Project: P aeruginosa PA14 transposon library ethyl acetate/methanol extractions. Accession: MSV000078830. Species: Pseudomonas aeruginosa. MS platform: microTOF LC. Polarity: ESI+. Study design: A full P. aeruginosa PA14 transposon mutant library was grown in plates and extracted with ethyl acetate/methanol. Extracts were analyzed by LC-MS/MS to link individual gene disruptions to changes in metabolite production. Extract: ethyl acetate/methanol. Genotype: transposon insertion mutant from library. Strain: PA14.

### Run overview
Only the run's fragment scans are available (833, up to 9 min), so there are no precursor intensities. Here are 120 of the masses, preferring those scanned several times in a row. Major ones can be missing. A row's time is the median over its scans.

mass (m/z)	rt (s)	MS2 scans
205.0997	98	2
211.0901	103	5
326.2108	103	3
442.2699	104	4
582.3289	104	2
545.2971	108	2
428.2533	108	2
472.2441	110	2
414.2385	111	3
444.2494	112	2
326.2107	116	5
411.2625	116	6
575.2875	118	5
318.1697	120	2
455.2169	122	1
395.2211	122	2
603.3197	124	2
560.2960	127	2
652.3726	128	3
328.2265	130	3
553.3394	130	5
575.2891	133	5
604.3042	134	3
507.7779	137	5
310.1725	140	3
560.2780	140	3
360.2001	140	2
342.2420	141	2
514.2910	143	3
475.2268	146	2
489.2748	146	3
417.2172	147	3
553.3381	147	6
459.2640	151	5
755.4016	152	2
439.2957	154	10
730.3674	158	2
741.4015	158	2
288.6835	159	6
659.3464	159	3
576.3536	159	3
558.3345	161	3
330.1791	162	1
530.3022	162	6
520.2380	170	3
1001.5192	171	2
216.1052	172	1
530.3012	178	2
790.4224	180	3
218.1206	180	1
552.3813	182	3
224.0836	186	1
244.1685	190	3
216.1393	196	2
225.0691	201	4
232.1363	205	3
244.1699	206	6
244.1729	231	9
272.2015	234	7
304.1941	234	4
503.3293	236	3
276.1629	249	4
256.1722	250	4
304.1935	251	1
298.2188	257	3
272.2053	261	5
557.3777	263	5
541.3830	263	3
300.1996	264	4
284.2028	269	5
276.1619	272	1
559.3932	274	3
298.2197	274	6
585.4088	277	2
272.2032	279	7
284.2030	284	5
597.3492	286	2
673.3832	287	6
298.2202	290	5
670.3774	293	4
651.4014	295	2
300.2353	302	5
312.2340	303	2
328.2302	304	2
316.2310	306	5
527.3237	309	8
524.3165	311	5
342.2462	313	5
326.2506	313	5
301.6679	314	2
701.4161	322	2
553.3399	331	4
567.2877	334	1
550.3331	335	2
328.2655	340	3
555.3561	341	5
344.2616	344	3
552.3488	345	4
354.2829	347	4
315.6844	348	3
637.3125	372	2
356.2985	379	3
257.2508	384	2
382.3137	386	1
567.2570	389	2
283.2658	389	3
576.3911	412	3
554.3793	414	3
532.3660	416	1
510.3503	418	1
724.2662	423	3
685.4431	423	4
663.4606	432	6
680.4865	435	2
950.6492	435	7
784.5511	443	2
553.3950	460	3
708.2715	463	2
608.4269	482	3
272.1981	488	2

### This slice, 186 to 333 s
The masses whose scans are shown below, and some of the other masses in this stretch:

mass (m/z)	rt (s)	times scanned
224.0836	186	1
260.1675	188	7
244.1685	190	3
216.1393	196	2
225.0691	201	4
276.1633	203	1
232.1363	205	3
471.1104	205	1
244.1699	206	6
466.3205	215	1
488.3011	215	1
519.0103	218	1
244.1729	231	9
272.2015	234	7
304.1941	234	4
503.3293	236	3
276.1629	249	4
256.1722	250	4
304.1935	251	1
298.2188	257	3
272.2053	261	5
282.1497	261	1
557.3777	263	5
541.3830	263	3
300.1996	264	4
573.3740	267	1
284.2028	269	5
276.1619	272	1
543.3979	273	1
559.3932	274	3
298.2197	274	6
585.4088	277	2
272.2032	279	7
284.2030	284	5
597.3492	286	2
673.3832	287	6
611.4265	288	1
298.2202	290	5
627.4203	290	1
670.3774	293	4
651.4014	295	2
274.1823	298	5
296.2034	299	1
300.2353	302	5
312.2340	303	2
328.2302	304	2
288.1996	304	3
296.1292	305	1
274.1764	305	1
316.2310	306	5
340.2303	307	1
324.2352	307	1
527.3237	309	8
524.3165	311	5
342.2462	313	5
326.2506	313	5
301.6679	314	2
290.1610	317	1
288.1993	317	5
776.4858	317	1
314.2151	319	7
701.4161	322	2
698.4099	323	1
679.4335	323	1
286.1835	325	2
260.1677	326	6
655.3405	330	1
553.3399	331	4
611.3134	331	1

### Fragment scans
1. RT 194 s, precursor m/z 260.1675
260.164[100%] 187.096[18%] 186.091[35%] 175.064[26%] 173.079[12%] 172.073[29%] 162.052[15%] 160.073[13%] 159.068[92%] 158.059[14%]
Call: Reads as calcium adduct ion (CaC15H26N+).

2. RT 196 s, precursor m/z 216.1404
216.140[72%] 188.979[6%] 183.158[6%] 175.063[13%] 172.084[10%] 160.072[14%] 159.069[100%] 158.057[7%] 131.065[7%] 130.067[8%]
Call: Likely formula C14H17NO ([M+H]+, ion C14H18NO+). This scan alone may not settle the call.
Annotated peaks:
- 216.140 = C14H18NO+ precursor
- 130.067 = C9H8N+ (C5H10O lost)

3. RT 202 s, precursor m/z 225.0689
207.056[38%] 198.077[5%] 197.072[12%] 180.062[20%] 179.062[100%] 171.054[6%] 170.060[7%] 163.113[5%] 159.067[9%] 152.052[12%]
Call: phenazine-1-carboxylic acid, O=C(O)c1cccc2nc3ccccc3nc12; C13H8N2O2, [M+H]+. No standard was run. Class: Diazanaphthalenes.
Annotated peaks:
- 207.056 = C13H7N2O+ (H2O lost)
- 197.072 = C12H9N2O+ (CO lost)
- 179.062 = C12H7N2+ (CH2O2 lost)
- 171.054 = C10H7N2O+ (C3H2O lost)
- 170.060 = C11H8NO+ (C2HNO lost)
Chance of each structure for C13H8N2O2 [M+H]+:
- phenazine-1-carboxylic acid, O=C(O)c1cccc2nc3ccccc3nc12 0.96
- other 0.04

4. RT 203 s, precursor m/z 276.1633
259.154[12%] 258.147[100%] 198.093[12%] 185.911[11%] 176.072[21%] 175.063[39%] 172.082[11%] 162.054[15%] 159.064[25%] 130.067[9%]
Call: Best ion formula, uncertain: C16H22NO3+. This scan alone may not settle the call.
Annotated peaks:
- 258.147 = C16H20NO2+ (H2O lost)
- 198.093 = C13H12NO+
- 176.072 = C10H10NO2+ (C6H12O lost)
- 162.054 = C9H8NO2+ (C7H14O lost)
- 130.067 = C9H8N+ (C7H14O3 lost)
Chance of each structure for C16H21NO3 [M+H]+:
- 3-hydroxy-2-(7-hydroxyheptyl)-1H-quinolin-4-one, OCCCCCCCc1nc2ccccc2c(O)c1O (in silico) 0.07
- CCCC(O)CCCc1nc2ccccc2c(O)c1O (in silico) 0.04
- other 0.89

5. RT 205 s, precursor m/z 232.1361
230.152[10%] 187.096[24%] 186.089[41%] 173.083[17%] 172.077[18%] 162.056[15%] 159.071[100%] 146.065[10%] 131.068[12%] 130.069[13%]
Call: Ion formula C14H18NO2+; adduct and structure open. This scan alone may not settle the call. Some main peaks are unassigned, so the spectrum may be mixed.

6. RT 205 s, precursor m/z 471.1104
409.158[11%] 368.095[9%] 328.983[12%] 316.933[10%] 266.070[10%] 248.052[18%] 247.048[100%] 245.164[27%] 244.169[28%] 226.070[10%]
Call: Appears at about the same time as scan 3, and together they fit one molecule, C13H8N2O2, as [M+H]+ there and [2M+Na]+ here. The ion is then C26H16N4NaO4+.
Annotated peaks:
- 368.095 = C23H14NO4+ (C3H2N3Na lost)

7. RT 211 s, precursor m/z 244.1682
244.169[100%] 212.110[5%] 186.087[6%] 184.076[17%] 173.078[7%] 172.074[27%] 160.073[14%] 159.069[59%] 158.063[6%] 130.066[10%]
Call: Likely formula C16H21NO ([M+H]+, ion C16H22NO+). Class: Quinolines and derivatives.
Annotated peaks:
- 244.169 = C16H22NO+ precursor
- 172.074 = C11H10NO+ (C5H12 lost)
- 130.066 = C9H8N+ (C7H14O lost)

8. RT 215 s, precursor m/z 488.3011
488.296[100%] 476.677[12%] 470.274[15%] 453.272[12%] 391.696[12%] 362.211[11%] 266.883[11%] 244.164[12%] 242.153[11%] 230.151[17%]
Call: Best ion formula, uncertain: C26H43NNaO6+. This scan alone may not settle the call.

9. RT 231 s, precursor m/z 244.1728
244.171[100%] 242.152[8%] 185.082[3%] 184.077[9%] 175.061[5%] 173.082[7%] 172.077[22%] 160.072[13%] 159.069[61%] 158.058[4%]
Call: Best ion formula, uncertain: C16H22NO+. This scan alone may not settle the call.
Annotated peaks:
- 244.171 = C16H22NO+ precursor
- 172.077 = C11H10NO+ (C5H12 lost)
Chance of each structure for C16H21NO [M+H]+:
- HHQ, CCCCCCCc1cc(=O)c2ccccc2[nH]1 0.10
- 2-(5-methylhexyl)-1H-quinolin-4-one, CC(C)CCCCc1cc(=O)c2ccccc2[nH]1 0.04
- other 0.86

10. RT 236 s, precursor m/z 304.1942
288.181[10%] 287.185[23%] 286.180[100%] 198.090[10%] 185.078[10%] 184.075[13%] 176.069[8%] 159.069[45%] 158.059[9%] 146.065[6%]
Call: Best ion formula, uncertain: C18H26NO3+.
Annotated peaks:
- 286.180 = C18H24NO2+ (H2O lost)
- 176.069 = C10H10NO2+ (C8H16O lost)
- 158.059 = C10H8NO+ (C8H18O2 lost)

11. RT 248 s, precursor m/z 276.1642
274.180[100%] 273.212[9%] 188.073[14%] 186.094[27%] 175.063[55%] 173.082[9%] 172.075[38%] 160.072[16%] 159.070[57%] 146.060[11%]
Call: Reads as calcium adduct ion (CaC15H26NO+). This scan alone may not settle the call.

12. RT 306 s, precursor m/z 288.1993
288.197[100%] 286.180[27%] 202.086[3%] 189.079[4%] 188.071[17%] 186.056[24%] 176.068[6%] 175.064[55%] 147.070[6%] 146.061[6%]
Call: Reads as calcium adduct ion (CaC17H30N+).

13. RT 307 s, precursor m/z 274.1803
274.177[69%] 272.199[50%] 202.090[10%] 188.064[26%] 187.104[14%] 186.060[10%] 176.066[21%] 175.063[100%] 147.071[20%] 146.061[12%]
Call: Likely formula C17H23NO2 ([M+H]+, ion C17H24NO2+).

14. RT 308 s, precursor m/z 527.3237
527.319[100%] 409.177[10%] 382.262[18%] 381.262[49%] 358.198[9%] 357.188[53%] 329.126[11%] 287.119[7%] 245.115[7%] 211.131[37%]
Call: [M+Na]+ of C26H48O9; probably Rha-C10-C10, CCCCCCCC(CC(=O)O)OC(=O)CC(CCCCCCC)OC1OC(C)C(O)C(O)C1O or a near isomer. Class: Fatty Acyls.
Annotated peaks:
- 527.319 = C26H48NaO9+ precursor
- 381.262 = C20H38NaO5+ (C6H10O4 lost)

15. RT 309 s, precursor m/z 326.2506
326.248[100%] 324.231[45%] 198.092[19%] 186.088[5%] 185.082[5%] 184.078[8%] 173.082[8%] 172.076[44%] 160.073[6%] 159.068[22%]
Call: Likely formula C22H31NO ([M+H]+, ion C22H32NO+). Class: Quinolines and derivatives.
Annotated peaks:
- 326.248 = C22H32NO+ precursor
- 198.092 = C13H12NO+ (C9H20 lost)
- 184.078 = C12H10NO+ (C10H22 lost)
- 172.076 = C11H10NO+ (C11H22 lost)

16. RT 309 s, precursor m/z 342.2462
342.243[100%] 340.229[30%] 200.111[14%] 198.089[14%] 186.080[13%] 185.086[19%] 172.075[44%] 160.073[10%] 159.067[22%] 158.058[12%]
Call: Best ion formula, uncertain: C22H32NO2+.

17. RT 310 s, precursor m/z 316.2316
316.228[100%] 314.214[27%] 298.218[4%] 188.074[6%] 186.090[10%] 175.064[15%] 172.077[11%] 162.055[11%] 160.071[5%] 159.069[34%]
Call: Likely formula C20H29NO2 ([M+H]+, ion C20H30NO2+).
Annotated peaks:
- 316.228 = C20H30NO2+ precursor
- 298.218 = C20H28NO+ (H2O lost)
- 186.090 = C12H12NO+ (C8H18O lost)
- 172.077 = C11H10NO+ (C9H20O lost)
- 162.055 = C9H8NO2+ (C11H22 lost)

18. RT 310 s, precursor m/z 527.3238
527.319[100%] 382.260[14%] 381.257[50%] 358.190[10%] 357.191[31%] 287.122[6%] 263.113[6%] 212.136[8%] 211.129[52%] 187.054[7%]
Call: Tentatively Rha-C10-C10, CCCCCCCC(CC(=O)O)OC(=O)CC(CCCCCCC)OC1OC(C)C(O)C(O)C1O or a related isomer (C26H48O9, [M+Na]+). Class: Fatty Acyls.
Annotated peaks:
- 527.319 = C26H48NaO9+ precursor
- 381.257 = C20H38NaO5+ (C6H10O4 lost)
- 211.129 = C10H20NaO3+

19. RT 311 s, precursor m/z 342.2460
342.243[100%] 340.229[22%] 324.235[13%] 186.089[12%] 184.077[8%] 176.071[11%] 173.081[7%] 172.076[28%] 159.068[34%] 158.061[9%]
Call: Best ion formula, uncertain: C22H32NO2+. This scan alone may not settle the call.
Annotated peaks:
- 342.243 = C22H32NO2+ precursor
- 324.235 = C22H30NO+ (H2O lost)
- 186.089 = C12H12NO+ (C10H20O lost)
- 184.077 = C12H10NO+ (C10H22O lost)
- 176.071 = C10H10NO2+ (C12H22 lost)
- 172.076 = C11H10NO+ (C11H22O lost)
- 158.061 = C10H8NO+ (C12H24O lost)

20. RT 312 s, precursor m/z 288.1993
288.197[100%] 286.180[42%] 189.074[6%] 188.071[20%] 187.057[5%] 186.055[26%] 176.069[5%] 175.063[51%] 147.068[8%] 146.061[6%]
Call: Reads as calcium adduct ion (CaC17H30N+).

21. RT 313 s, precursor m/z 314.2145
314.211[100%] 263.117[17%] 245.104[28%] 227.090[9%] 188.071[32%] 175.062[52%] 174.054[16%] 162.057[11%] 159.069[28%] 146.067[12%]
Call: Best ion formula, uncertain: C20H28NO2+. Class: Quinolines and derivatives.
Annotated peaks:
- 314.211 = C20H28NO2+ precursor
- 188.071 = C11H10NO2+ (C9H18 lost)
- 174.054 = C10H8NO2+ (C10H20 lost)
Chance of each structure for C20H27NO2 [M+H]+:
- 1-hydroxy-2-[(Z)-undec-4-enyl]quinolin-4-one, CCCCCCC=CCCCc1cc(=O)c2ccccc2n1O 0.38
- 1-methoxy-3-methyl-2-[(E)-non-2-enyl]quinolin-4-one, CCCCCCC=CCc1c(C)c(=O)c2ccccc2n1OC 0.04
- other 0.58

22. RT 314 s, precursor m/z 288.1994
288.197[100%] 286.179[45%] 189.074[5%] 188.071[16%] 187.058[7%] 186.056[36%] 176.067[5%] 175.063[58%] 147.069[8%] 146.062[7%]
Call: Reads as calcium adduct ion (CaC17H30N+).

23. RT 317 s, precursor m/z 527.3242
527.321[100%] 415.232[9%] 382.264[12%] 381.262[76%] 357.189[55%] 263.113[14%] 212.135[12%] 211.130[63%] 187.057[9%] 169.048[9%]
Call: [M+Na]+ of C26H48O9; probably Rha-C10-C10, CCCCCCCC(CC(=O)O)OC(=O)CC(CCCCCCC)OC1OC(C)C(O)C(O)C1O or a near isomer. Class: Fatty Acyls.
Annotated peaks:
- 527.321 = C26H48NaO9+ precursor
- 381.262 = C20H38NaO5+ (C6H10O4 lost)
- 211.130 = C10H20NaO3+
- 187.057 = C6H12NaO5+

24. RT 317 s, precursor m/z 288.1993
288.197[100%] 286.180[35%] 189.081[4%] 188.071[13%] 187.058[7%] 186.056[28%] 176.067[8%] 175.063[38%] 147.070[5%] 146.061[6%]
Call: Reads as calcium adduct ion (CaC17H30N+).

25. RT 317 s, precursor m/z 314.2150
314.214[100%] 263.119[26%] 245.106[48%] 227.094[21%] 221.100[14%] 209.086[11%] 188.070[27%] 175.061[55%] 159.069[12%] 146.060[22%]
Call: Best ion formula, uncertain: C20H28NO2+. This scan alone may not settle the call.

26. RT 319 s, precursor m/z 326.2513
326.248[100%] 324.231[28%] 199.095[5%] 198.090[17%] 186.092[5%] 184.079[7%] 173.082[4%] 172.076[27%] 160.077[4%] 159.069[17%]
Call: Likely formula C22H31NO ([M+H]+, ion C22H32NO+). Class: Quinolines and derivatives.
Annotated peaks:
- 326.248 = C22H32NO+ precursor
- 198.090 = C13H12NO+ (C9H20 lost)
- 186.092 = C12H12NO+ (C10H20 lost)
- 172.076 = C11H10NO+ (C11H22 lost)
- 160.077 = C10H10NO+ (C12H22 lost)

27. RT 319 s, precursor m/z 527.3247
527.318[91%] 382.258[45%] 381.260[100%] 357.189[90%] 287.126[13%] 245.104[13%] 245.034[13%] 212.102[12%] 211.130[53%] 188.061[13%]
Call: Tentatively Rha-C10-C10, CCCCCCCC(CC(=O)O)OC(=O)CC(CCCCCCC)OC1OC(C)C(O)C(O)C1O or a related isomer (C26H48O9, [M+Na]+). This scan alone may not settle the call.
Annotated peaks:
- 527.318 = C26H48NaO9+ precursor
- 381.260 = C20H38NaO5+ (C6H10O4 lost)
- 245.104 = C11H17O6+

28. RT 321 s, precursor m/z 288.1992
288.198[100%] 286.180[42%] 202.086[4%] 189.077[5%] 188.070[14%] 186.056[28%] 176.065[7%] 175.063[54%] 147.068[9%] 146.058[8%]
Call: Reads as calcium adduct ion (CaC17H30N+).

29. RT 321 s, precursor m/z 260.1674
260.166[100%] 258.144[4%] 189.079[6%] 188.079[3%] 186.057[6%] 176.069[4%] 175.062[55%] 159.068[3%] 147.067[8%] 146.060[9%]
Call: [M+H]+ of C16H21NO2; best candidate, uncertain: 2-heptyl-3-hydroxy-4(1H)-Quinolone, CCCCCCCc1nc2ccccc2c(O)c1O.
Annotated peaks:
- 260.166 = C16H22NO2+ precursor
- 146.060 = C9H8NO+ (C7H14O lost)
Chance of each structure for C16H21NO2 [M+H]+:
- 2-heptyl-3-hydroxy-4(1H)-Quinolone, CCCCCCCc1nc2ccccc2c(O)c1O 0.51
- other 0.49

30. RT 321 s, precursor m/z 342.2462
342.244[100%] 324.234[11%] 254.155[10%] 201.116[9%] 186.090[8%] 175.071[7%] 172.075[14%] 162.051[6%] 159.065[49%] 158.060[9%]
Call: Best ion formula, uncertain: C22H32NO2+.

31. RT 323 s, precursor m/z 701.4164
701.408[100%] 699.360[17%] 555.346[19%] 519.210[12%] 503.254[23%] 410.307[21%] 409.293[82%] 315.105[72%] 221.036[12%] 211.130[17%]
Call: Likely formula C34H62O13 ([M+Na]+, ion C34H62NaO13+). This scan alone may not settle the call.
Annotated peaks:
- 701.408 = C34H62NaO13+ precursor
- 555.346 = C28H52NaO9+ (C6H10O4 lost)
- 519.210 = C21H36NaO13+ (C13H26 lost)
- 503.254 = C24H39O11+
- 211.130 = C10H20NaO3+
Chance of each structure for C34H62O13 [M+Na]+:
- CCCCCCCCCC(CC(=O)O)OC(=O)CC(CCCCCCC)OC1OC(C)C(O)C(O)C1OC1OC(C)C(O)C(O)C1O 0.27
- other 0.73

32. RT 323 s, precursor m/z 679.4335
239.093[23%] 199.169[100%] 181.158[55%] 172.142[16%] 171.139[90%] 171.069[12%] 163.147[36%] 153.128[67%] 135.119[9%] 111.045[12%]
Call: Elutes with scan 31, and the two masses fit one molecule, C34H62O13, as [M+Na]+ there and [M+H]+ here. Tentatively CCCCCCCCCC(CC(=O)OC(CCCCCCC)CC(=O)O)OC1OC(C)C(O)C(O)C1OC1OC(C)C(O)C(O)C1O or a related isomer (C34H62O13, [M+H]+). Class: Fatty Acyls.
Annotated peaks:
- 239.093 = C12H15O5+
- 199.169 = C12H23O2+
- 181.158 = C12H21O+
- 171.139 = C10H19O2+
- 163.147 = C12H19+
- 153.128 = C10H17O+
- 111.045 = C6H7O2+
Chance of each structure for C34H62O13 [M+H]+:
- CCCCCCCCCC(CC(=O)OC(CCCCCCC)CC(=O)O)OC1OC(C)C(O)C(O)C1OC1OC(C)C(O)C(O)C1O 0.17
- CCCCCCCCCC(CC(=O)O)OC(=O)CC(CCCCCCC)OC1OC(C)C(O)C(O)C1OC1OC(C)C(O)C(O)C1O 0.14
- other 0.69

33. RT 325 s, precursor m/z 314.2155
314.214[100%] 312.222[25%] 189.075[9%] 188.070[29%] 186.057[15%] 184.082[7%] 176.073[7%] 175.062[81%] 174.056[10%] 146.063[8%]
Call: Best ion formula, uncertain: C20H28NO2+. This scan alone may not settle the call.
Annotated peaks:
- 314.214 = C20H28NO2+ precursor
- 188.070 = C11H10NO2+ (C9H18 lost)
- 186.057 = C11H8NO2+ (C9H20 lost)
- 174.056 = C10H8NO2+ (C10H20 lost)
Chance of each structure for C20H27NO2 [M+H]+:
- 1-hydroxy-2-[(Z)-undec-4-enyl]quinolin-4-one, CCCCCCC=CCCCc1cc(=O)c2ccccc2n1O 0.13
- 2-((Z)-undec-4'-enyl)-4-hydroxyquinoline N-oxide, CCCCCCC=CCCCc1cc(O)c2ccccc2[n+]1[O-] 0.03
- other 0.84

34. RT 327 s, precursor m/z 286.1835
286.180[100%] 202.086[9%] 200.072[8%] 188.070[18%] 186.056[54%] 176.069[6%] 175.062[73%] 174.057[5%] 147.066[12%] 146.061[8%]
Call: Reads as calcium adduct ion (CaC15H29NNa+).

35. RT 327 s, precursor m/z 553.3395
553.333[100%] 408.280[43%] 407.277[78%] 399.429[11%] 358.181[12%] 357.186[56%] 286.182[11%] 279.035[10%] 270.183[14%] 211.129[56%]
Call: Likely formula C28H50O9 ([M+Na]+, ion C28H50NaO9+). Class: Fatty Acyls. This scan alone may not settle the call.
Annotated peaks:
- 553.333 = C28H50NaO9+ precursor
- 407.277 = C22H40NaO5+ (C6H10O4 lost)
- 357.186 = C16H30NaO7+ (C12H20O2 lost)
- 211.129 = C10H20NaO3+
Chance of each structure for C28H50O9 [M+Na]+:
- CCCCCCC=CCC(CC(=O)OC(CCCCCCC)CC(=O)O)OC1OC(C)C(O)C(O)C1O 0.18
- CCCCCCCC=CC(CC(=O)O)OC(=O)CC(CCCCCCC)OC1OC(C)C(O)C(O)C1O (in silico) 0.06
- other 0.76

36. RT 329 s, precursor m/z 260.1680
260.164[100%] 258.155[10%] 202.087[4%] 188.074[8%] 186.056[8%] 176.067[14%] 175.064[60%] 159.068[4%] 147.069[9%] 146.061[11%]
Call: Likely formula C16H21NO2 ([M+H]+, ion C16H22NO2+). This scan alone may not settle the call.
Annotated peaks:
- 260.164 = C16H22NO2+ precursor
- 202.087 = C12H12NO2+ (C4H10 lost)
- 146.061 = C9H8NO+ (C7H14O lost)
Chance of each structure for C16H21NO2 [M+H]+:
- 2-heptyl-3-hydroxy-4(1H)-Quinolone, CCCCCCCc1nc2ccccc2c(O)c1O 0.24
- other 0.76

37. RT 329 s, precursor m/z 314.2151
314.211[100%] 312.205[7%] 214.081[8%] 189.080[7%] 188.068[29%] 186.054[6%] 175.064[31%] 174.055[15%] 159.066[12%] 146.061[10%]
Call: Best ion formula, uncertain: C20H28NO2+. This scan alone may not settle the call.
Annotated peaks:
- 186.054 = C11H8NO2+ (C9H20 lost)
- 174.055 = C10H8NO2+ (C10H20 lost)
- 146.061 = C9H8NO+ (C11H20O lost)
Chance of each structure for C20H27NO2 [M+H]+:
- 1-hydroxy-2-[(Z)-undec-4-enyl]quinolin-4-one, CCCCCCC=CCCCc1cc(=O)c2ccccc2n1O 0.14
- other 0.86

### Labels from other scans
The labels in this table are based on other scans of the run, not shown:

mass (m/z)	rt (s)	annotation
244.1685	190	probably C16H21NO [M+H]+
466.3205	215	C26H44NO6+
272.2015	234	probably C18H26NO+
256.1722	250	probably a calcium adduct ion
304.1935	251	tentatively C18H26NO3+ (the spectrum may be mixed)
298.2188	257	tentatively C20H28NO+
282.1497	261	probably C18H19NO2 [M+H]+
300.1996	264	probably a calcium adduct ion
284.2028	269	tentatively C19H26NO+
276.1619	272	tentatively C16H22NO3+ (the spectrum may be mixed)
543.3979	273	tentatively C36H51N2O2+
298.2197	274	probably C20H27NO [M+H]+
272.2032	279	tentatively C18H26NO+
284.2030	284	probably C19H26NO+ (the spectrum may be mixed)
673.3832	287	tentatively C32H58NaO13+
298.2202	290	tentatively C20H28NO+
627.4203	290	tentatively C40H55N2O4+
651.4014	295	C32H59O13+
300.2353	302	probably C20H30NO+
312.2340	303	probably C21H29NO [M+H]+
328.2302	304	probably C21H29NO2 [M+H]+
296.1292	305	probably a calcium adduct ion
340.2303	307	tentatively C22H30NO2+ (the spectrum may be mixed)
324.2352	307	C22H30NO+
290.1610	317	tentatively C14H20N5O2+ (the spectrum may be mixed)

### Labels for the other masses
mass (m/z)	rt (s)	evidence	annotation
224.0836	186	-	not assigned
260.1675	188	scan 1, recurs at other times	probably a calcium adduct ion (perhaps background, or a peak's tail)
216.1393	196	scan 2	probably C14H17NO [M+H]+
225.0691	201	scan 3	phenazine-1-carboxylic acid, C13H8N2O2 [M+H]+
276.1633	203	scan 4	tentatively C16H22NO3+
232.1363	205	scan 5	probably C14H18NO2+ (the spectrum may be mixed)
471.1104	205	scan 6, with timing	probably [2M+Na]+ of the molecule that gives 225.0691 (phenazine-1-carboxylic acid)
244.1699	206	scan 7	probably C16H21NO [M+H]+
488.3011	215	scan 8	tentatively C26H43NNaO6+
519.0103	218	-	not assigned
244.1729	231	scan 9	tentatively C16H22NO+
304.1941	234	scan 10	tentatively C18H26NO3+
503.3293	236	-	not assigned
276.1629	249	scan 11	probably a calcium adduct ion
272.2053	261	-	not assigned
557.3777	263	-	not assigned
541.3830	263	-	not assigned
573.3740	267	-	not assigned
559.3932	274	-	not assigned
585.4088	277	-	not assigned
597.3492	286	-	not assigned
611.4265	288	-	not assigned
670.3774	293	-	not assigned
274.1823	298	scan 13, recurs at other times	probably C17H23NO2 [M+H]+ (perhaps background, or a peak's tail)
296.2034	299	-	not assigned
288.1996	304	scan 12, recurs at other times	probably a calcium adduct ion (perhaps background, or a peak's tail)
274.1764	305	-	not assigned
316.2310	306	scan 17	probably C20H29NO2 [M+H]+
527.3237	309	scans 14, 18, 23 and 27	likely Rha-C10-C10 or an isomer, C26H48O9 [M+Na]+
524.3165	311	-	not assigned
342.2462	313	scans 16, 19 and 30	tentatively C22H32NO2+
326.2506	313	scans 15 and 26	probably C22H31NO [M+H]+
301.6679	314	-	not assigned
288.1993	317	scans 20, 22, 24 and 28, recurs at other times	probably a calcium adduct ion (perhaps background, or a peak's tail)
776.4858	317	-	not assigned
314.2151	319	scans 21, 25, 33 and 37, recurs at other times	tentatively C20H28NO2+ (perhaps background, or a peak's tail)
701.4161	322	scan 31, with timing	probably [M+Na]+ of the molecule that gives 679.4335 (C34H62O13)
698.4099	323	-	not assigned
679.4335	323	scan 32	tentatively CCCCCCCCCC(CC(=O)OC(CCCCCCC)CC(=O)O)OC1OC(C)C(O)C(O)C1OC1OC(C)C(O)C(O)C1O or an isomer, C34H62O13 [M+H]+
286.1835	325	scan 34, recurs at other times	probably a calcium adduct ion (perhaps background, or a peak's tail)
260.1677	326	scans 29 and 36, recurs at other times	tentatively 2-heptyl-3-hydroxy-4(1H)-Quinolone, C16H21NO2 [M+H]+ (perhaps background, or a peak's tail)
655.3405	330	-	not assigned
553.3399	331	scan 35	probably C28H50O9 [M+Na]+
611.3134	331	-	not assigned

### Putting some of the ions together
- At 201 s, 2 masses probably come from one molecule, phenazine-1-carboxylic acid (C13H8N2O2): 225.0691 [M+H]+ and 471.1104 [2M+Na]+.
- At 323 s, 2 masses probably come from one molecule, tentatively CCCCCCCCCC(CC(=O)OC(CCCCCCC)CC(=O)O)OC1OC(C)C(O)C(O)C1OC1OC(C)C(O)C(O)C1O or an isomer (C34H62O13): 679.4335 [M+H]+ and 701.4161 [M+Na]+.